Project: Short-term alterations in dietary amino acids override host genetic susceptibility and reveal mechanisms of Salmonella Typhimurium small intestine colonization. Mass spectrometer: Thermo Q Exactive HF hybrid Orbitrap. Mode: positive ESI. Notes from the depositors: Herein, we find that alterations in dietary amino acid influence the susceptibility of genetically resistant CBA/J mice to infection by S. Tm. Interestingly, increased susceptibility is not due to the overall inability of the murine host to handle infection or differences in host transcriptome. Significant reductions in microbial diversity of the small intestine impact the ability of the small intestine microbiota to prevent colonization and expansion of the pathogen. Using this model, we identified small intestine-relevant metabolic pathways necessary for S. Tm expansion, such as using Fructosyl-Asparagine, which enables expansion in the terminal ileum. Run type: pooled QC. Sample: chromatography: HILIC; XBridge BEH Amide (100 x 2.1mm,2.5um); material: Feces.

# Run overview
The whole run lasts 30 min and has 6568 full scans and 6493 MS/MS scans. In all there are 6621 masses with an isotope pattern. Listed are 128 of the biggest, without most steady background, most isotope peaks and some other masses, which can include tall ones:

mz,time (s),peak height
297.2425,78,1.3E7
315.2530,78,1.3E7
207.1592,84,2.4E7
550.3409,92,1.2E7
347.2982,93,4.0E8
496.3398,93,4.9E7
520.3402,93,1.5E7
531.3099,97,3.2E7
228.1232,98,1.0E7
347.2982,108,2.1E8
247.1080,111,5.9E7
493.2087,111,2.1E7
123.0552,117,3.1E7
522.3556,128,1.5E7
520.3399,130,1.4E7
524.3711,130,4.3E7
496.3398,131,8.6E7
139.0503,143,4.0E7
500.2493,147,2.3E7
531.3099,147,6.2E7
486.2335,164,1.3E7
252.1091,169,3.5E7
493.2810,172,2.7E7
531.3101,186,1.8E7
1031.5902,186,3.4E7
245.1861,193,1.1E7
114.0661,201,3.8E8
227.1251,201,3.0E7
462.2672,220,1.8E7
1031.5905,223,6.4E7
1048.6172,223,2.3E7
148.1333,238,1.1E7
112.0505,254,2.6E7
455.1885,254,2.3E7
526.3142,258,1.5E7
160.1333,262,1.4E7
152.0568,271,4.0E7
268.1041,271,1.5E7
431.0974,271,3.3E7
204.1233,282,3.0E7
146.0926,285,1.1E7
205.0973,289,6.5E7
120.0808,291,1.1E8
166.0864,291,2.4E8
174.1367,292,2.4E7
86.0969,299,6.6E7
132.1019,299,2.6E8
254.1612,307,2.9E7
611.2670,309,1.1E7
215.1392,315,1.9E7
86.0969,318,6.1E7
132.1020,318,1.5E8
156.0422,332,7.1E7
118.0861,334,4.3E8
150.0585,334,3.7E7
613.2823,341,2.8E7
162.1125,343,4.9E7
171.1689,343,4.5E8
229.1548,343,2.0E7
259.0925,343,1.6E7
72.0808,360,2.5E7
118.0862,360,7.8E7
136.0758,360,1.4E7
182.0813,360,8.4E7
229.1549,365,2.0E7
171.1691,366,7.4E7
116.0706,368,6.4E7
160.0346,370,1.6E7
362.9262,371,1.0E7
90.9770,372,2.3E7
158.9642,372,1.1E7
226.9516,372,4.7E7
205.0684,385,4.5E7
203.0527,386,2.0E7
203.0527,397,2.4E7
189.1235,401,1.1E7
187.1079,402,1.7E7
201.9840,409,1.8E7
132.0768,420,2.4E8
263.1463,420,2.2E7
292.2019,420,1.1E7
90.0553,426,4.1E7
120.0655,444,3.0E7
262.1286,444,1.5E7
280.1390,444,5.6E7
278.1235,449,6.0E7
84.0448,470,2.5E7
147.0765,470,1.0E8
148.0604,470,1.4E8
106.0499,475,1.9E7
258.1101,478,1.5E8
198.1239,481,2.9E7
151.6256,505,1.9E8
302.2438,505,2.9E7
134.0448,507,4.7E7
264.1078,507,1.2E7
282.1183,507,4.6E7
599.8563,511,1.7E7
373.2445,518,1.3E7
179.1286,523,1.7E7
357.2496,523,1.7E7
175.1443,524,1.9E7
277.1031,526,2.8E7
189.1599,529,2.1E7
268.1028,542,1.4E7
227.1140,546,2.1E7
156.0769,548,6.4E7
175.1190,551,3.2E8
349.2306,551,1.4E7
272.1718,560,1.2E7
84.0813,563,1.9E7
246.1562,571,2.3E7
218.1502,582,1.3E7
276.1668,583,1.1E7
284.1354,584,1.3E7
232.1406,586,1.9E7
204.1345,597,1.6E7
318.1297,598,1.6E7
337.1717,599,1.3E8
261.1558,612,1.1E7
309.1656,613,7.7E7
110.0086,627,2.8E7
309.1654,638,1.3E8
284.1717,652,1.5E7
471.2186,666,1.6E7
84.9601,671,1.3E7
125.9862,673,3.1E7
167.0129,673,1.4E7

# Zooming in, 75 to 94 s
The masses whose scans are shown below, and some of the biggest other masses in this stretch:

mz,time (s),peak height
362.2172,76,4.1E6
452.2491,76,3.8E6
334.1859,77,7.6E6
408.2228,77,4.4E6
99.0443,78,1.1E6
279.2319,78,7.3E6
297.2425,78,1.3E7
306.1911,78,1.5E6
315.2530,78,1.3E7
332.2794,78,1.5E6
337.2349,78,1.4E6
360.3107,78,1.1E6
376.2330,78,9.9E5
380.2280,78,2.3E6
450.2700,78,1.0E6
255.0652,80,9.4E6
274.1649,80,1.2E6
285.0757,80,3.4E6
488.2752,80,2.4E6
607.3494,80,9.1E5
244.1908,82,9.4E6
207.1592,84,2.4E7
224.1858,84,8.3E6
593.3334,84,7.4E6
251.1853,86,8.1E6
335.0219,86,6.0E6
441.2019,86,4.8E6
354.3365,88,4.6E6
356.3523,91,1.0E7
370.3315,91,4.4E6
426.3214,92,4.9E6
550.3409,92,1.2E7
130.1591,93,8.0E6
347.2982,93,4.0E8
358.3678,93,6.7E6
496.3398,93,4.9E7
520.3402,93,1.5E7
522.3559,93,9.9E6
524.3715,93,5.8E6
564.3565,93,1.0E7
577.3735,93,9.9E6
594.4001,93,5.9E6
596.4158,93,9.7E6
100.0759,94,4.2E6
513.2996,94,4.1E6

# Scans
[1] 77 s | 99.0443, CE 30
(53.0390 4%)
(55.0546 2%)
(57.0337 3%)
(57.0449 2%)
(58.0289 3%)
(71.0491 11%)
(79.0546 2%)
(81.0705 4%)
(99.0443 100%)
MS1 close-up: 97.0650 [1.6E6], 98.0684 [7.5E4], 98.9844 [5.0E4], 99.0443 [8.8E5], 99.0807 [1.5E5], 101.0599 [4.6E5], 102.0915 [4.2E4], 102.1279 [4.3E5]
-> Likely formula C5H6O2 ([M+H]+, ion C5H7O2+).
Structure candidates for C5H6O2 [M+H]+, most likely first:
  3,3-dimethylcyclopropane-1,2-dione, CC1(C)C(=O)C1=O (0.04)
  1-(3-methyloxiren-2-yl)ethanone, CC(=O)C1=C(C)O1 (0.04)
  CC1C=CC(=O)O1 (0.04)
  not listed (0.88)
Assigned peaks:
  99.0443 C5H7O2+ (precursor)
  71.0491 C4H7O+ loss of CO
  57.0337 C3H5O+ loss of C2H2O
  55.0546 C4H7+ loss of CO2
  53.0390 C4H5+ loss of CH2O2

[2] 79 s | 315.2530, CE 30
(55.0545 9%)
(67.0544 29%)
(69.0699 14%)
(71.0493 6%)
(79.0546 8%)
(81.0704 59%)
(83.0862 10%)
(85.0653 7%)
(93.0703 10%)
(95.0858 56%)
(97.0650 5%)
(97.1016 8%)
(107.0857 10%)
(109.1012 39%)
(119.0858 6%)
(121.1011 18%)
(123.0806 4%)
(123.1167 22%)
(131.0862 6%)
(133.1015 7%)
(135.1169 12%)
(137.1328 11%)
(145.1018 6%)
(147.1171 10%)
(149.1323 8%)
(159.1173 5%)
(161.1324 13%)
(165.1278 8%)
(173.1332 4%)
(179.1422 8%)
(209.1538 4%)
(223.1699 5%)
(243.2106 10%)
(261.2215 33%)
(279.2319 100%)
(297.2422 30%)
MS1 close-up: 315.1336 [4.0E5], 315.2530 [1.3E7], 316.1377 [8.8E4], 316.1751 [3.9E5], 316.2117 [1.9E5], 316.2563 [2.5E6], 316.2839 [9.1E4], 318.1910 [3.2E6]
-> Likely formula C18H34O4 ([M+H]+, ion C18H35O4+).
Structure candidates for C18H34O4 [M+H]+, most likely first:
  18-hydroxy-(9,10)-epoxy-octadecanoate, O=C(O)CCCCCCCC1OC1CCCCCCCCO (0.10)
  not listed (0.90)
Assigned peaks:
  297.2422 C18H33O3+ loss of H2O
  279.2319 C18H31O2+ loss of 2 H2O
  261.2215 C18H29O+ loss of 3 H2O
  243.2106 C18H27+
  173.1332 C13H17+
  165.1278 C11H17O+
  161.1324 C12H17+
  159.1173 C12H15+
  149.1323 C11H17+
  147.1171 C11H15+
  145.1018 C11H13+
  137.1328 C10H17+
  135.1169 C10H15+
  133.1015 C10H13+
  131.0862 C10H11+
  123.1167 C9H15+
  123.0806 C8H11O+
  121.1011 C9H13+
  119.0858 C9H11+
  109.1012 C8H13+
  107.0857 C8H11+
  97.1016 C7H13+
  97.0650 C6H9O+
  95.0858 C7H11+
  93.0703 C7H9+
  85.0653 C5H9O+
  83.0862 C6H11+
  81.0704 C6H9+
  79.0546 C6H7+
  71.0493 C4H7O+
  69.0699 C5H9+
  67.0544 C5H7+
  55.0545 C4H7+

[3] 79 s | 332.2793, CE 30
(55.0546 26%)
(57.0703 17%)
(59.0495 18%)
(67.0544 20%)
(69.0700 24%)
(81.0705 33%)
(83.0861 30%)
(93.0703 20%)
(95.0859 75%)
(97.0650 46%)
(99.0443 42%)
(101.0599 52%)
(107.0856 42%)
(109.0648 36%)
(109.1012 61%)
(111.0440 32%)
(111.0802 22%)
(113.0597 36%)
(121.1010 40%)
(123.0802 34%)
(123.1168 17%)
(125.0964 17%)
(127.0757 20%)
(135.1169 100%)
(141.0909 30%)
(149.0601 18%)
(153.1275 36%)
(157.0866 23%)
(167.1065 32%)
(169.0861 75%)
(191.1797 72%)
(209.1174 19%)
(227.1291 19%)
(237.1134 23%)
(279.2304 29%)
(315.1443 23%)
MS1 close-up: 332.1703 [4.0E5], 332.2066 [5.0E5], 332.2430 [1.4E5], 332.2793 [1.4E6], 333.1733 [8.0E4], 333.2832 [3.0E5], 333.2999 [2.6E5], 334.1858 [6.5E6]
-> Elutes with scan 2, and together they fit one molecule, C18H34O4, as [M+H]+ there and [M+NH4]+ here. The ion is then C18H38NO4+.
Assigned peaks:
  169.0861 C9H13O3+
  167.1065 C10H15O2+
  157.0866 C8H13O3+
  153.1275 C10H17O+
  141.0909 C8H13O2+
  135.1169 C10H15+
  127.0757 C7H11O2+
  125.0964 C8H13O+
  123.1168 C9H15+
  123.0802 C8H11O+
  121.1010 C9H13+
  113.0597 C6H9O2+
  111.0802 C7H11O+
  111.0440 C6H7O2+
  109.1012 C8H13+
  109.0648 C7H9O+
  107.0856 C8H11+
  101.0599 C5H9O2+
  99.0443 C5H7O2+
  97.0650 C6H9O+
  95.0859 C7H11+
  93.0703 C7H9+
  83.0861 C6H11+
  81.0705 C6H9+
  69.0700 C5H9+
  67.0544 C5H7+
  59.0495 C3H7O+
  57.0703 C4H9+
  55.0546 C4H7+

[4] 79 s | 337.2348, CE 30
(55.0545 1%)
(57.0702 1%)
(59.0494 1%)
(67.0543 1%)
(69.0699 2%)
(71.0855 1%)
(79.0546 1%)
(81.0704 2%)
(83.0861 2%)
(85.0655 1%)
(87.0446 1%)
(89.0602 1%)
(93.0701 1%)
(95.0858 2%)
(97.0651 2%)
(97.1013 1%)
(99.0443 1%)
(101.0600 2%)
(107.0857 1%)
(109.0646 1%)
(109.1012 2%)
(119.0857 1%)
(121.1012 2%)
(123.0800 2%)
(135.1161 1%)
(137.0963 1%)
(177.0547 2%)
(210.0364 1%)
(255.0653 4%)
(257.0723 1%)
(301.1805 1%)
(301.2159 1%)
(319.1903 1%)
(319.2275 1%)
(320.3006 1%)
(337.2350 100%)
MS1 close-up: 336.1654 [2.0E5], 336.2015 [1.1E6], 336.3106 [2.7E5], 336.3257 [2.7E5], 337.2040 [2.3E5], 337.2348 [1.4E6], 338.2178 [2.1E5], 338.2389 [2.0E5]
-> Elutes with scan 2, and together they fit one molecule, C18H34O4, as [M+H]+ there and [M+Na]+ here. The ion is then C18H34NaO4+.
Assigned peaks:
  337.2350 C18H34NaO4+ (precursor)
  137.0963 C9H13O+
  135.1161 C10H15+
  123.0800 C8H11O+
  121.1012 C9H13+
  119.0857 C9H11+
  109.1012 C8H13+
  109.0646 C7H9O+
  107.0857 C8H11+
  101.0600 C5H9O2+
  99.0443 C5H7O2+
  97.1013 C7H13+
  97.0651 C6H9O+
  95.0858 C7H11+
  93.0701 C7H9+
  87.0446 C4H7O2+
  85.0655 C5H9O+
  83.0861 C6H11+
  81.0704 C6H9+
  79.0546 C6H7+
  71.0855 C5H11+
  69.0699 C5H9+
  67.0543 C5H7+
  59.0494 C3H7O+
  57.0702 C4H9+
  55.0545 C4H7+

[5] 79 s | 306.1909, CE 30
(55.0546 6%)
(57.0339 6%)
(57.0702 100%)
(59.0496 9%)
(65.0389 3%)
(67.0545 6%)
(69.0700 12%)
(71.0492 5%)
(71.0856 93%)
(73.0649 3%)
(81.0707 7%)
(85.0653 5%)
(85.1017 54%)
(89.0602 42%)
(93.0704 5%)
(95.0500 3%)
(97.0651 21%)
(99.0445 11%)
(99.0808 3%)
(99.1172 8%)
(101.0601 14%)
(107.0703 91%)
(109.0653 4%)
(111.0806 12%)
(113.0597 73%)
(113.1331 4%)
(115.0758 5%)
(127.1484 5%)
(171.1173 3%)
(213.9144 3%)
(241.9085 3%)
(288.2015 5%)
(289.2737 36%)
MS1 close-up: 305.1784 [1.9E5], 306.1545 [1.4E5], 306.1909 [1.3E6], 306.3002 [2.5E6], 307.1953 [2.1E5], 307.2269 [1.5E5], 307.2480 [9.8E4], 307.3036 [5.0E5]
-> Ion formula C14H28NO6+; adduct and structure open.
Assigned peaks:
  127.1484 C9H19+
  115.0758 C6H11O2+
  113.1331 C8H17+
  113.0597 C6H9O2+
  111.0806 C7H11O+
  109.0653 C7H9O+
  107.0703 C4H11O3+
  101.0601 C5H9O2+
  99.1172 C7H15+
  99.0445 C5H7O2+
  97.0651 C6H9O+
  93.0704 C7H9+
  89.0602 C4H9O2+
  85.1017 C6H13+
  85.0653 C5H9O+
  81.0707 C6H9+
  71.0856 C5H11+
  71.0492 C4H7O+
  69.0700 C5H9+
  67.0545 C5H7+
  59.0496 C3H7O+
  57.0702 C4H9+
  57.0339 C3H5O+
  55.0546 C4H7+

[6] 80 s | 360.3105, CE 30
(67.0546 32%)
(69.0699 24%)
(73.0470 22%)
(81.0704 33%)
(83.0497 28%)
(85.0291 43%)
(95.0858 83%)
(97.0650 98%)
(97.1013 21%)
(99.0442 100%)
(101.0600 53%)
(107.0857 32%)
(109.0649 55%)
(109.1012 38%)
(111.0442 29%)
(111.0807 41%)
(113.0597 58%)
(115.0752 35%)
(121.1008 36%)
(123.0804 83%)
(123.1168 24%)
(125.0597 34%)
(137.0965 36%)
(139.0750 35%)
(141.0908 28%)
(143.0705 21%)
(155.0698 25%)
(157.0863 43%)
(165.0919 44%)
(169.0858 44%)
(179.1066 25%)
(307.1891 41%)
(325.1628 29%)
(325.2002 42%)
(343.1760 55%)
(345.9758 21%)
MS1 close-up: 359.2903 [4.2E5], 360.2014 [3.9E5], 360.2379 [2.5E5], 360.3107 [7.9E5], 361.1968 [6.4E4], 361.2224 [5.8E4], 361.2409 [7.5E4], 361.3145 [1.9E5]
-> Ion formula probably C20H42NO4+. The call may need more than this one scan.
Assigned peaks:
  179.1066 C11H15O2+
  169.0858 C9H13O3+
  165.0919 C10H13O2+
  157.0863 C8H13O3+
  155.0698 C8H11O3+
  143.0705 C7H11O3+
  141.0908 C8H13O2+
  139.0750 C8H11O2+
  137.0965 C9H13O+
  125.0597 C7H9O2+
  123.1168 C9H15+
  123.0804 C8H11O+
  121.1008 C9H13+
  115.0752 C6H11O2+
  113.0597 C6H9O2+
  111.0807 C7H11O+
  111.0442 C6H7O2+
  109.1012 C8H13+
  109.0649 C7H9O+
  107.0857 C8H11+
  101.0600 C5H9O2+
  99.0442 C5H7O2+
  97.1013 C7H13+
  97.0650 C6H9O+
  95.0858 C7H11+
  85.0291 C4H5O2+
  83.0497 C5H7O+
  81.0704 C6H9+
  69.0699 C5H9+
  67.0546 C5H7+

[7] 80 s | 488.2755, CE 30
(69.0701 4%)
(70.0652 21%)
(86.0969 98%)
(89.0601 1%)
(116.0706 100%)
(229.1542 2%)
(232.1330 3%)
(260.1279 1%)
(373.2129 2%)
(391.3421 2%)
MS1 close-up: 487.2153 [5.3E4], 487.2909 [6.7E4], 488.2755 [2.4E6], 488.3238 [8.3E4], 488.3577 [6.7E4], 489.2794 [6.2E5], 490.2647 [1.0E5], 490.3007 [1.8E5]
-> Ion formula probably C26H38N3O6+. Likely class: Carboxylic acids and derivatives.
Assigned peaks:
  116.0706 C5H10NO2+
  86.0969 C5H12N+
  70.0652 C4H8N+

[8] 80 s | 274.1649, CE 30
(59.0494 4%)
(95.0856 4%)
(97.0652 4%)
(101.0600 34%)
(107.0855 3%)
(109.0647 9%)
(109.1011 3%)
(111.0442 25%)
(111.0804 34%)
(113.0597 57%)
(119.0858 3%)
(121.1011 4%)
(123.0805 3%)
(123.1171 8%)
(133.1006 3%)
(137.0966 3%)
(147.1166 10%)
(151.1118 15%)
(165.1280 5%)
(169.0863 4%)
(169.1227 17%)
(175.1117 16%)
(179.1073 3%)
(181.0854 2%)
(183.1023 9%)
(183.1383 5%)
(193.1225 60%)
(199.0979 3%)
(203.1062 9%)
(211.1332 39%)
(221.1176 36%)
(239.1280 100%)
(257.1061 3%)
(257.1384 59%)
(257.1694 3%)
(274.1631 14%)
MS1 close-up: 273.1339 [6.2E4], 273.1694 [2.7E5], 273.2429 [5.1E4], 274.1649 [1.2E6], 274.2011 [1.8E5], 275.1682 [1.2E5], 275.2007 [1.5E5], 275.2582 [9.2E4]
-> Ion formula C13H24NO5+; adduct and structure open.
Assigned peaks:
  274.1631 C13H24NO5+ (precursor)
  257.1384 C13H21O5+ loss of NH3
  239.1280 C13H19O4+ loss of H2O + NH3
  221.1176 C13H17O3+ loss of 2 H2O + NH3
  211.1332 C12H19O3+ loss of CH5NO2
  203.1062 C13H15O2+
  193.1225 C12H17O2+
  183.1383 C11H19O2+ loss of C2H5NO3
  183.1023 C10H15O3+ loss of C3H9NO2
  175.1117 C12H15O+
  169.1227 C10H17O2+
  169.0863 C9H13O3+
  165.1280 C11H17O+
  151.1118 C10H15O+
  147.1166 C11H15+
  123.1171 C9H15+
  113.0597 C6H9O2+
  111.0804 C7H11O+
  111.0442 C6H7O2+
  109.0647 C7H9O+
  101.0600 C5H9O2+
  97.0652 C6H9O+
  95.0856 C7H11+

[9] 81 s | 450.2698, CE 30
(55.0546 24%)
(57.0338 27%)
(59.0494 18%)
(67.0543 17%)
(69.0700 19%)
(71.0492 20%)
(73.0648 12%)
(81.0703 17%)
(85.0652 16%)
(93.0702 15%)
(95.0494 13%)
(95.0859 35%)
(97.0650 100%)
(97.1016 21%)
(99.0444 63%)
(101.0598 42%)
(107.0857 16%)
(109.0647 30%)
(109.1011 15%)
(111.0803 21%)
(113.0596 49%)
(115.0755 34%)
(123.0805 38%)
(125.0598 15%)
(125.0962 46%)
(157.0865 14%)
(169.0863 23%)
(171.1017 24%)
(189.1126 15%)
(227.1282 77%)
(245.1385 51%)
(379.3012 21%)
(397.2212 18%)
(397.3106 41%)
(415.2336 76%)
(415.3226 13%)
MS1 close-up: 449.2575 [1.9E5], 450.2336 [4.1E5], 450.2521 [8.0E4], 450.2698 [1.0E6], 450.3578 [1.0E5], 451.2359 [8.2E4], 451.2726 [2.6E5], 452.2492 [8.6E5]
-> Likely formula C21H36O9 ([M+NH4]+, ion C21H40NO9+).
Assigned peaks:
  415.2336 C21H35O8+ loss of H2O + NH3
  245.1385 C12H21O5+
  227.1282 C12H19O4+
  189.1126 C9H17O4+
  171.1017 C9H15O3+
  169.0863 C9H13O3+
  157.0865 C8H13O3+
  125.0962 C8H13O+
  125.0598 C7H9O2+
  123.0805 C8H11O+
  115.0755 C6H11O2+
  113.0596 C6H9O2+
  111.0803 C7H11O+
  109.1011 C8H13+
  109.0647 C7H9O+
  107.0857 C8H11+
  101.0598 C5H9O2+
  99.0444 C5H7O2+
  97.1016 C7H13+
  97.0650 C6H9O+
  95.0859 C7H11+
  95.0494 C6H7O+
  93.0702 C7H9+
  85.0652 C5H9O+
  81.0703 C6H9+
  73.0648 C4H9O+
  71.0492 C4H7O+
  69.0700 C5H9+
  67.0543 C5H7+
  59.0494 C3H7O+
  57.0338 C3H5O+
  55.0546 C4H7+

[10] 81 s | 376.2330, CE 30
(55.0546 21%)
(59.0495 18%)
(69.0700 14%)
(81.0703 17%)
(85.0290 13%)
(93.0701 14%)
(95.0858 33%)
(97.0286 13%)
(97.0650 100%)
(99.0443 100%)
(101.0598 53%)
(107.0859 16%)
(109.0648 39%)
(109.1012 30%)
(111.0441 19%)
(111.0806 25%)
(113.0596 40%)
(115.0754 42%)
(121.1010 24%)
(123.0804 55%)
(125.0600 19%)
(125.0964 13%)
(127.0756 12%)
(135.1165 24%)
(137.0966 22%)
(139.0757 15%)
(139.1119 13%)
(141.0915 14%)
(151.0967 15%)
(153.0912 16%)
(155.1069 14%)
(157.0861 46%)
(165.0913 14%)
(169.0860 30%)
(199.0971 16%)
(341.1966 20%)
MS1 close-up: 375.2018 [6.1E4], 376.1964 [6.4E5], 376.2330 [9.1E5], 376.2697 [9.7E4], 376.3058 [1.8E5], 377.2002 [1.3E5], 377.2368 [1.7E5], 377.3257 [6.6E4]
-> Likely formula C18H30O7 ([M+NH4]+, ion C18H34NO7+).
Assigned peaks:
  341.1966 C18H29O6+ loss of H2O + NH3
  199.0971 C10H15O4+
  169.0860 C9H13O3+
  165.0913 C10H13O2+
  157.0861 C8H13O3+
  155.1069 C9H15O2+
  153.0912 C9H13O2+
  151.0967 C6H15O4+
  141.0915 C8H13O2+
  139.1119 C9H15O+
  139.0757 C8H11O2+
  137.0966 C9H13O+
  135.1165 C10H15+
  127.0756 C7H11O2+
  125.0964 C8H13O+
  125.0600 C7H9O2+
  123.0804 C8H11O+
  121.1010 C9H13+
  115.0754 C6H11O2+
  113.0596 C6H9O2+
  111.0806 C7H11O+
  111.0441 C6H7O2+
  109.1012 C8H13+
  109.0648 C7H9O+
  107.0859 C8H11+
  101.0598 C5H9O2+
  99.0443 C5H7O2+
  97.0650 C6H9O+
  97.0286 C5H5O2+
  95.0858 C7H11+
  93.0701 C7H9+
  85.0290 C4H5O2+
  81.0703 C6H9+
  69.0700 C5H9+
  59.0495 C3H7O+
  55.0546 C4H7+

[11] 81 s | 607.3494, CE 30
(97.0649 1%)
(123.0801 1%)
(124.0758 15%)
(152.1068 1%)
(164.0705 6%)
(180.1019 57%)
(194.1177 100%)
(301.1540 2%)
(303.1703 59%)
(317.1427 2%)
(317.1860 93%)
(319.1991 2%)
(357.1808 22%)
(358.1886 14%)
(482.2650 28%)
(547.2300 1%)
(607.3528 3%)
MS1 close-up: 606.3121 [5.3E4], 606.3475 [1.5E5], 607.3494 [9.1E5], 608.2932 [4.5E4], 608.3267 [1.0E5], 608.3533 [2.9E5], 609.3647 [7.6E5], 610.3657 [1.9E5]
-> Likely formula C34H46N4O6 ([M+H]+, ion C34H47N4O6+).
Assigned peaks:
  607.3528 C34H47N4O6+ (precursor)
  482.2650 C27H36N3O5+
  358.1886 C20H26N2O4+•
  357.1808 C20H25N2O4+
  317.1860 C18H25N2O3+
  303.1703 C17H23N2O3+
  194.1177 C11H16NO2+
  180.1019 C10H14NO2+
  164.0705 C9H10NO2+
  124.0758 C7H10NO+

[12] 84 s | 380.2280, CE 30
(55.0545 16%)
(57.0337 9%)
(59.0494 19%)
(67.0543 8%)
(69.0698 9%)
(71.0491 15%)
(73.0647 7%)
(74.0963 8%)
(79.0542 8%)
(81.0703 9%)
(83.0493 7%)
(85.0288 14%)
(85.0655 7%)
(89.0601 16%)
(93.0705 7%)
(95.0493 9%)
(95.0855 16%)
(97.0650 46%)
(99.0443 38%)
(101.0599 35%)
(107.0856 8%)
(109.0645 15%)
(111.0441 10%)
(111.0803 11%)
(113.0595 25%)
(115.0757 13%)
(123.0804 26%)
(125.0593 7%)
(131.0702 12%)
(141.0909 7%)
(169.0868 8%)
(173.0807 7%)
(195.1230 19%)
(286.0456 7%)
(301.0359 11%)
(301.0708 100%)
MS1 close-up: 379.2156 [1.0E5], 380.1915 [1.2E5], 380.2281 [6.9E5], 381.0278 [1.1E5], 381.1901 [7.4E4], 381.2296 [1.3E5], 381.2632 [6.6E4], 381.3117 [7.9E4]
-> Likely formula C17H30O8 ([M+NH4]+, ion C17H34NO8+).
Assigned peaks:
  195.1230 C8H19O5+
  173.0807 C8H13O4+
  169.0868 C9H13O3+
  141.0909 C8H13O2+
  131.0702 C6H11O3+
  125.0593 C7H9O2+
  123.0804 C8H11O+
  115.0757 C6H11O2+
  113.0595 C6H9O2+
  111.0803 C7H11O+
  111.0441 C6H7O2+
  109.0645 C7H9O+
  107.0856 C8H11+
  101.0599 C5H9O2+
  99.0443 C5H7O2+
  97.0650 C6H9O+
  95.0855 C7H11+
  95.0493 C6H7O+
  93.0705 C7H9+
  89.0601 C4H9O2+
  85.0655 C5H9O+
  85.0288 C4H5O2+
  83.0493 C5H7O+
  81.0703 C6H9+
  79.0542 C6H7+
  73.0647 C4H9O+
  71.0491 C4H7O+
  69.0698 C5H9+
  67.0543 C5H7+
  59.0494 C3H7O+
  57.0337 C3H5O+
  55.0545 C4H7+

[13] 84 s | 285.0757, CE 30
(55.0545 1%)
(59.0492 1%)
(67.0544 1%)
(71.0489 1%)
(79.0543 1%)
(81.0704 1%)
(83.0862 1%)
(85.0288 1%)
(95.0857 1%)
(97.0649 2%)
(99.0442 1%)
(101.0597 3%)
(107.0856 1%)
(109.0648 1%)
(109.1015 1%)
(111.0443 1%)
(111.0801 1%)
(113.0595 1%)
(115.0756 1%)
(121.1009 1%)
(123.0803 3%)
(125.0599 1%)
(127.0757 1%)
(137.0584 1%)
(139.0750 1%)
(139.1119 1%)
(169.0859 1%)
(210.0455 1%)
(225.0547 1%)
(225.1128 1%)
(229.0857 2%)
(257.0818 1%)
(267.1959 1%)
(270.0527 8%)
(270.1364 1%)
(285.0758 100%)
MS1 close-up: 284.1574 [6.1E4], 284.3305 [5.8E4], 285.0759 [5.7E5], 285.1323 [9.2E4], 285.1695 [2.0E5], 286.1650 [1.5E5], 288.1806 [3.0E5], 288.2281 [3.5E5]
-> Ion formula C16H13O5+; adduct and structure open.

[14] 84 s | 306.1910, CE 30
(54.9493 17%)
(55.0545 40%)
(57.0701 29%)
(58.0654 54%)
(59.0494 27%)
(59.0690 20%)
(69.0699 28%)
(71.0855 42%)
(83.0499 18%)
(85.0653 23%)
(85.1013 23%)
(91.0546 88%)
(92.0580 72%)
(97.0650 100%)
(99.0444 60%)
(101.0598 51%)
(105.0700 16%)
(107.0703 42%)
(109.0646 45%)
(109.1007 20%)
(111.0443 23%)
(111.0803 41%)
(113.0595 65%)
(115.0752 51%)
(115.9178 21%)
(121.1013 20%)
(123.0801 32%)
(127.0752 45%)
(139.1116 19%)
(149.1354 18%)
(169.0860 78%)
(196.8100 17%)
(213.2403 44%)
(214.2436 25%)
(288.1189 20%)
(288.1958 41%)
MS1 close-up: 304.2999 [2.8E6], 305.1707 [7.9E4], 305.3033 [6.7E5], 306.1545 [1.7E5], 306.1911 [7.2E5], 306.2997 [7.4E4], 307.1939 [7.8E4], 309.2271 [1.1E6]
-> Ion formula C14H28NO6+; adduct and structure open. This scan alone may not settle the call.
Assigned peaks:
  139.1116 C9H15O+
  127.0752 C7H11O2+
  123.0801 C8H11O+
  121.1013 C9H13+
  115.0752 C6H11O2+
  113.0595 C6H9O2+
  111.0803 C7H11O+
  111.0443 C6H7O2+
  109.1007 C8H13+
  109.0646 C7H9O+
  107.0703 C4H11O3+
  105.0700 C8H9+
  101.0598 C5H9O2+
  99.0444 C5H7O2+
  97.0650 C6H9O+
  91.0546 C7H7+
  85.1013 C6H13+
  85.0653 C5H9O+
  83.0499 C5H7O+
  71.0855 C5H11+
  69.0699 C5H9+
  59.0494 C3H7O+
  57.0701 C4H9+
  55.0545 C4H7+

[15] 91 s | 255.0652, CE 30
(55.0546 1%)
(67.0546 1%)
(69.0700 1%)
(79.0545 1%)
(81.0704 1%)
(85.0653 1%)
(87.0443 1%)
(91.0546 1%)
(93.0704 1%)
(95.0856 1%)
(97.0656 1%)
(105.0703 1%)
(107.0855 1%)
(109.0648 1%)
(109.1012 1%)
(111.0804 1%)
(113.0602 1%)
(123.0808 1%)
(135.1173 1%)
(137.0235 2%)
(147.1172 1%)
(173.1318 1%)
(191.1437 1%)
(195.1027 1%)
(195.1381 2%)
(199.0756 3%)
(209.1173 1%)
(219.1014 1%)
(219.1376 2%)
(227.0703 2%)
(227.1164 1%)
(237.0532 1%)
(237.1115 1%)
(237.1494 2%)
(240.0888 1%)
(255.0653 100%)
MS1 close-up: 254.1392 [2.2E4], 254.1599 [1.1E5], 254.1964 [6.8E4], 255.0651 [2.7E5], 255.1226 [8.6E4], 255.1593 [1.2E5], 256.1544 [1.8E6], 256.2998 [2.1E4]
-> Ion formula probably C15H11O4+.

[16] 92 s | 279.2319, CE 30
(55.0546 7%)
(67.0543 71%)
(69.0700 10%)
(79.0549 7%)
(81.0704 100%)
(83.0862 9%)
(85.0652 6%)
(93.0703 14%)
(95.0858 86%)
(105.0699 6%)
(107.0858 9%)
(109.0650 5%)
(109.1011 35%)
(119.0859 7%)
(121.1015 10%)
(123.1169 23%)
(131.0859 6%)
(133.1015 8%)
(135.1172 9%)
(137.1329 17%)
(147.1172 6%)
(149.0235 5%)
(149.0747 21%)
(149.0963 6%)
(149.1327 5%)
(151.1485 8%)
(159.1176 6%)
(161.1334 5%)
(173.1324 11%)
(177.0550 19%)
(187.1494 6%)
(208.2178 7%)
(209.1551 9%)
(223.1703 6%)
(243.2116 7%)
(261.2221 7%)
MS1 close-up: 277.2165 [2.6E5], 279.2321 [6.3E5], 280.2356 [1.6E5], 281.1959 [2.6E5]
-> This mass peaks at the same time as that of scan 2, and the two masses fit one molecule, C18H34O4, as [M+H]+ there and [M+H-2H2O]+ here. Going by this scan only: By mass alone: 151.1485 C11H19+, 149.1327 C11H17+, 149.0963 C10H13O+, 147.1172 C11H15+, 137.1329 C10H17+, 135.1172 C10H15+, 133.1015 C10H13+, 123.1169 C9H15+, 121.1015 C9H13+, 119.0859 C9H11+, 109.1011 C8H13+, 109.0650 C7H9O+, 107.0858 C8H11+, 105.0699 C8H9+, 95.0858 C7H11+, 93.0703 C7H9+, 85.0652 C5H9O+, 69.0700 C5H9+, 67.0543 C5H7+, 55.0546 C4H7+.

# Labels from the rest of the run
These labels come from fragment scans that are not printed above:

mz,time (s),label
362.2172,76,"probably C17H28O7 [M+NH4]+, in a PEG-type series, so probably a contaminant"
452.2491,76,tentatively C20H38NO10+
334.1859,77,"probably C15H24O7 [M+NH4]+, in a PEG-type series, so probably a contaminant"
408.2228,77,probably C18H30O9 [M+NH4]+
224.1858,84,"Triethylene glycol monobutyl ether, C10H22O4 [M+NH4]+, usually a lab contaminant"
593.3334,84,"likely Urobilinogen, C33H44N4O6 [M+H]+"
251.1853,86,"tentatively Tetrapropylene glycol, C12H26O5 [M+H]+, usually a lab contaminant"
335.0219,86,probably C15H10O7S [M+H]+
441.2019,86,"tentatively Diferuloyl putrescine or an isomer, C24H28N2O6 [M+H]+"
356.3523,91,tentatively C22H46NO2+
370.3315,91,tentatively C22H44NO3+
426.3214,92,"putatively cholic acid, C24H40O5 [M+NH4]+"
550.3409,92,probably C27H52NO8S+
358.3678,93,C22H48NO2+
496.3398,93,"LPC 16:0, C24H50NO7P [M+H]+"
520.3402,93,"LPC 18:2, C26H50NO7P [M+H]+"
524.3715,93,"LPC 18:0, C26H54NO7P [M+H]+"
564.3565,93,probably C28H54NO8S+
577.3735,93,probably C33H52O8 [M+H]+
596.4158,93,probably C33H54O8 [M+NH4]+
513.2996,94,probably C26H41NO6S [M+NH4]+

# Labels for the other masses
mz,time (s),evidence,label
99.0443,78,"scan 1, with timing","C5H7O2+, probably an in-source fragment of the molecule that gives 380.2280 (C17H30O8)"
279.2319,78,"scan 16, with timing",probably [M+H-2H2O]+ of the molecule that gives 315.2530 (C18H34O4)
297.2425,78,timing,probably [M+H-H2O]+ of the molecule that gives 315.2530 (C18H34O4)
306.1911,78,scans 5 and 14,C14H28NO6+
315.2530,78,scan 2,probably C18H34O4 [M+H]+
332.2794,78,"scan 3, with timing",probably [M+NH4]+ of the molecule that gives 315.2530 (C18H34O4)
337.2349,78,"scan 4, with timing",probably [M+Na]+ of the molecule that gives 315.2530 (C18H34O4)
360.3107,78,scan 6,tentatively C20H42NO4+
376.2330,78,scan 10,probably C18H30O7 [M+NH4]+
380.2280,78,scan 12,probably C17H30O8 [M+NH4]+
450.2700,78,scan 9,"probably C21H36O9 [M+NH4]+, in a PEG-type series, so probably a contaminant"
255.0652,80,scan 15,tentatively C15H11O4+
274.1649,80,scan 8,"C13H24NO5+, in a PEG-type series, so probably a contaminant"
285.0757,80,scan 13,probably C16H13O5+
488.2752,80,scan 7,tentatively C26H38N3O6+
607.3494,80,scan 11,probably C34H46N4O6 [M+H]+
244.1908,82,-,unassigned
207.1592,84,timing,"probably [M+H]+ of the molecule that gives 224.1858 (Triethylene glycol monobutyl ether), usually a lab contaminant"
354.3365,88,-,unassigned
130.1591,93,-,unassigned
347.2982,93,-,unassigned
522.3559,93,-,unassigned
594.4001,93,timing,probably [M+NH4]+ of the molecule that gives 577.3735 (C33H52O8)
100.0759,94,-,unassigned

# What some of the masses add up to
- At 78 s, 5 masses probably come from one molecule, C18H34O4: 315.2530 [M+H]+, 337.2349 [M+Na]+, 332.2794 [M+NH4]+, 297.2425 [M+H-H2O]+ and 279.2319 [M+H-2H2O]+.
- At 78 s, 2 masses probably come from one molecule, C17H30O8: 380.2280 [M+NH4]+ and 99.0443 fragment.
- At 84 s, 2 masses probably come from one molecule, Triethylene glycol monobutyl ether (C10H22O4), usually a lab contaminant: 224.1858 [M+NH4]+ and 207.1592 [M+H]+.
- At 93 s, 2 masses probably come from one molecule, C33H52O8: 577.3735 [M+H]+ and 594.4001 [M+NH4]+.